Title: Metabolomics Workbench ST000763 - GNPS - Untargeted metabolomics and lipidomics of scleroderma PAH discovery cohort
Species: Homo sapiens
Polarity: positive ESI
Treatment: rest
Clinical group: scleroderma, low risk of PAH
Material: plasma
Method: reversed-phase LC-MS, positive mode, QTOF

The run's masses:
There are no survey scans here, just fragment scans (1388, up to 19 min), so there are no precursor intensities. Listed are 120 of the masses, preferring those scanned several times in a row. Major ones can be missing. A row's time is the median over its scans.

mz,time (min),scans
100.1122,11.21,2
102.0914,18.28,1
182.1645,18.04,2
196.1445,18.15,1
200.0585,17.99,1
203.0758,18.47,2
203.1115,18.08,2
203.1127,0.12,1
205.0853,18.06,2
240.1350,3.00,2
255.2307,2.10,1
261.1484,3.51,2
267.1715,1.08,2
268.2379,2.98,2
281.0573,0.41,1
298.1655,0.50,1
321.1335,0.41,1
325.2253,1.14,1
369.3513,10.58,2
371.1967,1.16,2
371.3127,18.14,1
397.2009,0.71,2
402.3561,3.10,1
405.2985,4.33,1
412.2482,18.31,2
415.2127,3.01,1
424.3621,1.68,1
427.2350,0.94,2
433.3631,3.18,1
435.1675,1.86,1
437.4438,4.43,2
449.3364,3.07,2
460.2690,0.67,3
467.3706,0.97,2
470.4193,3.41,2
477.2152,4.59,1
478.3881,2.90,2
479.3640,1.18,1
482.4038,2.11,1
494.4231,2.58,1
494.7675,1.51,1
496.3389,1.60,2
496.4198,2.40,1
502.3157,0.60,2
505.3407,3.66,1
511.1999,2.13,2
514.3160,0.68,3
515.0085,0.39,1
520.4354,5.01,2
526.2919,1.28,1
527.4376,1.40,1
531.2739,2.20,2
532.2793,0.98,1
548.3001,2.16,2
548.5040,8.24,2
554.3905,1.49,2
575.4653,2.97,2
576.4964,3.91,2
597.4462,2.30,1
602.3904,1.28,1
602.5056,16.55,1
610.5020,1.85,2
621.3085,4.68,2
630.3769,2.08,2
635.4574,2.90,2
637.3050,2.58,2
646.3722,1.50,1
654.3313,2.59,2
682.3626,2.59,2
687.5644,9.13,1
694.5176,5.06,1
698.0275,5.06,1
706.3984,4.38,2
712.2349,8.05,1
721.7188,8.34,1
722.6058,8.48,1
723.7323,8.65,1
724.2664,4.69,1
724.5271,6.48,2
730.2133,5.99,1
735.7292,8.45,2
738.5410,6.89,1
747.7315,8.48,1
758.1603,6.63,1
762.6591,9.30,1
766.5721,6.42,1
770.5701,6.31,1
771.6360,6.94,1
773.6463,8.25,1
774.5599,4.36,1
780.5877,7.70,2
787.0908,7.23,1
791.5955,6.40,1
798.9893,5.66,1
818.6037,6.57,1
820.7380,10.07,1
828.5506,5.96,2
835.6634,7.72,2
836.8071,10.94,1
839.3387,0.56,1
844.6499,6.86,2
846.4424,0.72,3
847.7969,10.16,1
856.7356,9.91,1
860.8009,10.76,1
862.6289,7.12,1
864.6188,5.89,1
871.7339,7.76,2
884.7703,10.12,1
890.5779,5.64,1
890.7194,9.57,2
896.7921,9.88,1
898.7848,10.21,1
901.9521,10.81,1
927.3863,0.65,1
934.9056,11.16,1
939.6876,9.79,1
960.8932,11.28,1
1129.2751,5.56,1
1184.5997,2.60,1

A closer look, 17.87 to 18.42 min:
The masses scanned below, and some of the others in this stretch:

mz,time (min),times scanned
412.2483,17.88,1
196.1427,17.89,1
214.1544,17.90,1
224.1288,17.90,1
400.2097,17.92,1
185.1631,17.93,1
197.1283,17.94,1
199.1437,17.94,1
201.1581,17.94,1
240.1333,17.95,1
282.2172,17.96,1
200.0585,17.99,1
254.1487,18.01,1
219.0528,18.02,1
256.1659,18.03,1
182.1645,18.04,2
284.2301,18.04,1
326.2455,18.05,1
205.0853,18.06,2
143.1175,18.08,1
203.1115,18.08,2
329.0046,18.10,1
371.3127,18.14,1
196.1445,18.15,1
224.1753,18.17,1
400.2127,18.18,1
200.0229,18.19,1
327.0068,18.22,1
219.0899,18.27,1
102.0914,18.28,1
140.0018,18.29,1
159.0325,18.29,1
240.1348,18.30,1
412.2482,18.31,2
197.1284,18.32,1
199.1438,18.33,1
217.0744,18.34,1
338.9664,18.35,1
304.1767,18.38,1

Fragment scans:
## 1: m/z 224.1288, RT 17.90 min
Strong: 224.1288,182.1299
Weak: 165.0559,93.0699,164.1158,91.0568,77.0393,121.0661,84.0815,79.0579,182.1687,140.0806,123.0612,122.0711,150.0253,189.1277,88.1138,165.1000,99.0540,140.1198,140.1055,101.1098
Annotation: Ion formula probably C12H18NO3+.

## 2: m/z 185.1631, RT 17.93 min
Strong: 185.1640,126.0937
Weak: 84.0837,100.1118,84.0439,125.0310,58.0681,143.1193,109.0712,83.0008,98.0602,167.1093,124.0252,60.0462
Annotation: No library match. Formula: undetermined. Low-mass fragments fit 100.1118 C6H14N+, 84.0439 C4H6NO+. Commonly read as 84.0439 (glutamate or glutamine fragment), though other structures fit.

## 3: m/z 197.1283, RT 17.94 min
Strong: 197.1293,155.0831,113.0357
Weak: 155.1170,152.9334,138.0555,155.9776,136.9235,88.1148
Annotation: Composition C10H17N2O2+; not identified further. This scan alone may not settle the call.

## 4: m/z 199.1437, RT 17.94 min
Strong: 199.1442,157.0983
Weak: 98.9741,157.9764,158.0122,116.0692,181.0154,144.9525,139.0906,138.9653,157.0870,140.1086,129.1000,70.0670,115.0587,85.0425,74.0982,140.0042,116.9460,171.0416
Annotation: Ion formula probably C10H19N2O2+. The call may need more than this one scan.

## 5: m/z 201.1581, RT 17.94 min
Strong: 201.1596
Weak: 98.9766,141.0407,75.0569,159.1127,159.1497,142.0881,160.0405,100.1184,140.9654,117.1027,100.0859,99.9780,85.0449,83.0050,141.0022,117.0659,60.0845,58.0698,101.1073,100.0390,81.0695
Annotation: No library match. Formula: undetermined. Neutral losses: C3H6 to 159.1127. Low-mass fragments fit 159.1497 C8H19N2O+, 117.0659 C4H9N2O2+, 101.1073 C5H13N2+, 100.0390 C4H6NO2+, 81.0695 C6H9+.

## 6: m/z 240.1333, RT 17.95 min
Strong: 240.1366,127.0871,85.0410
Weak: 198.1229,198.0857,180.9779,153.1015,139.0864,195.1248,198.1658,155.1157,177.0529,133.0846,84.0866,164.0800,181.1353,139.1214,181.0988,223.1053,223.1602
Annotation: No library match. Formula: undetermined. Neutral losses: C2H2O to 198.1229, C3H6 to 198.0857. Low-mass fragments fit 127.0871 C6H11N2O+.

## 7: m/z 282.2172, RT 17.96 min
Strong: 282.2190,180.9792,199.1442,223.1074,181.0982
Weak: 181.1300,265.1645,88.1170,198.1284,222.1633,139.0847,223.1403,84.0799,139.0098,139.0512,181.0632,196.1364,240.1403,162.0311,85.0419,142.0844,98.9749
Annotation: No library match. Formula: undetermined. Low-mass fragments fit 84.0799 C5H10N+. Commonly read as 84.0799 (lysine or pipecolate immonium), though other structures fit.

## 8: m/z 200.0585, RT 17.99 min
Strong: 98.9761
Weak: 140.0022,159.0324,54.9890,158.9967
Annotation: Likely calcium adduct ion: CaC7H14NO3+.

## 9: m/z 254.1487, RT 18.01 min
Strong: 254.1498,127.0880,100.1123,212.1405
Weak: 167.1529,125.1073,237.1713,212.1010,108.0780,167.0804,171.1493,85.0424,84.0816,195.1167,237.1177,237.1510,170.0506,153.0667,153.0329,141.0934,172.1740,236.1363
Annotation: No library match. Formula: undetermined. Neutral losses: C5H7NO3 to 125.1073. Low-mass fragments fit 125.1073 C7H13N2+, 100.1123 C6H14N+, 84.0816 C5H10N+. Commonly read as 84.0816 (lysine or pipecolate immonium), though other structures fit.

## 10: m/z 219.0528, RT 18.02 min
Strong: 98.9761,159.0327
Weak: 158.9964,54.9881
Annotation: Reads as metal adduct ion.

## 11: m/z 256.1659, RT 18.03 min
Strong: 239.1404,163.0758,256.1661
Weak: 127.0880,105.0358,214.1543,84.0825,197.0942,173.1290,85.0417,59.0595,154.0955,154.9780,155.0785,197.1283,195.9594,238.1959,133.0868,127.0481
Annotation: Ion formula probably C12H22N3O3+.
Fragment ions: m/z 59.0595 C2H7N2+ (C10H15NO3 lost); m/z 163.0758 C10H11O2+; m/z 173.1290 C8H17N2O2+ (C4H5NO lost); m/z 197.1283 C10H17N2O2+ (C2H5NO lost); m/z 214.1543 C10H20N3O2+ (C2H2O lost); m/z 239.1404 C12H19N2O3+ (NH3 lost); m/z 256.1661 C12H22N3O3+ precursor

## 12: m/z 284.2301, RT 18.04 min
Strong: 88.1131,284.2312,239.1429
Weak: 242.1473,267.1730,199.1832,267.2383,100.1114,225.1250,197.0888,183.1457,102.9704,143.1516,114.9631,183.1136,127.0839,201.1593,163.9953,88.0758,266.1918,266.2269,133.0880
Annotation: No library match. Formula: undetermined. Low-mass fragments fit 100.1114 C6H14N+, 88.1131 C5H14N+, 88.0758 C4H10NO+.

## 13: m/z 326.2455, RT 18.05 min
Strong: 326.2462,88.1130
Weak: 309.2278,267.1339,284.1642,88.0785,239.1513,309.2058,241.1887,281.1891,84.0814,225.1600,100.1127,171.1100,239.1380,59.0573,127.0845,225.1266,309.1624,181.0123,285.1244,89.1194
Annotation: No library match. Candidate ion formulas, none certain: C22H32NO+, score 0.12; C15H37NO4P+, score 0.09. Neutral losses: C2H7N to 281.1891. Low-mass fragments fit 100.1127 C6H14N+, 88.1130 C5H14N+, 84.0814 C5H10N+.

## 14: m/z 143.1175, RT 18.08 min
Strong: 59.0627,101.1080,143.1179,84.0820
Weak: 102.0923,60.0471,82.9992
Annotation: C7H15N2O+; most likely C7H14N2O as [M+H]+. No structure assigned.

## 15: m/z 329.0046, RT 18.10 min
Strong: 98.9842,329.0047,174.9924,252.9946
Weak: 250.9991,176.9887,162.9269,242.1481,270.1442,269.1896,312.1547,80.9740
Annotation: C10H14KN2O4S2+; most likely C10H14N2O4S2 as [M+K]+. No structure assigned. Likely class: Benzene and substituted derivatives. This scan alone may not settle the call.
Fragment ions: m/z 80.9740 C2H2KO+; m/z 98.9842 C2H4KO2+; m/z 174.9924 C5H5NO4S+•; m/z 176.9887 C6H6KN2S+ (C4H8O4S lost); m/z 252.9946 C9H10KO4S+ (CH4N2S lost); m/z 329.0047 C10H14KN2O4S2+ precursor

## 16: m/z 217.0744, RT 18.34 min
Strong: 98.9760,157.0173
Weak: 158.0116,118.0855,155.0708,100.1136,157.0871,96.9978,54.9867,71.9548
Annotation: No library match. Formula: undetermined.

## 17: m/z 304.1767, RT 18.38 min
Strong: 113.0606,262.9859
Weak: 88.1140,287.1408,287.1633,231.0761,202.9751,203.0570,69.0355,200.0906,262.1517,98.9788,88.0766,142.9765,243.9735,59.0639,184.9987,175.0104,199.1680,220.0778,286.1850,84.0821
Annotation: Ion formula probably C14H26NO6+. The call may need more than this one scan.

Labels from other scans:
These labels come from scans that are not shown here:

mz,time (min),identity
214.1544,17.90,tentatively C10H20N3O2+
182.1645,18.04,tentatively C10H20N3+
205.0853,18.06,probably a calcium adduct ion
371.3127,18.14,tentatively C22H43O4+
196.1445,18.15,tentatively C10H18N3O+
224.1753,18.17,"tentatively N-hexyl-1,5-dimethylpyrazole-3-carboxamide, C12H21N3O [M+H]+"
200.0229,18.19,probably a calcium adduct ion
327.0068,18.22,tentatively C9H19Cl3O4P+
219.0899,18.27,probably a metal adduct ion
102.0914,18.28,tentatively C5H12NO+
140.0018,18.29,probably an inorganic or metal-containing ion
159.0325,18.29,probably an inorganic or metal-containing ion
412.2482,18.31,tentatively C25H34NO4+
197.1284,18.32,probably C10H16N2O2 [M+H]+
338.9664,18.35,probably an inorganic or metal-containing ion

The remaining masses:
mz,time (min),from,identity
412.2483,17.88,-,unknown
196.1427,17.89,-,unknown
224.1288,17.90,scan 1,tentatively C12H18NO3+
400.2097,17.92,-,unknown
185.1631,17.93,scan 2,unknown
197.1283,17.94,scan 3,probably C10H17N2O2+
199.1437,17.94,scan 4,tentatively C10H19N2O2+
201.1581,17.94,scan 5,unknown
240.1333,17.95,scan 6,unknown
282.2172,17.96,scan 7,unknown
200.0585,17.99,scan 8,probably a calcium adduct ion
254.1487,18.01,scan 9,unknown
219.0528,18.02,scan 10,probably a metal adduct ion
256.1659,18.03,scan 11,tentatively C12H22N3O3+
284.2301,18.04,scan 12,unknown
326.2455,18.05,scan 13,unknown
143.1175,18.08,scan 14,probably C7H14N2O [M+H]+
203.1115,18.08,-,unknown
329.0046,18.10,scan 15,probably C10H14N2O4S2 [M+K]+
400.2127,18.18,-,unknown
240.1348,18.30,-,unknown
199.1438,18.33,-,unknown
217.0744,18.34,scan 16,unknown
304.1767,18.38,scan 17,tentatively C14H26NO6+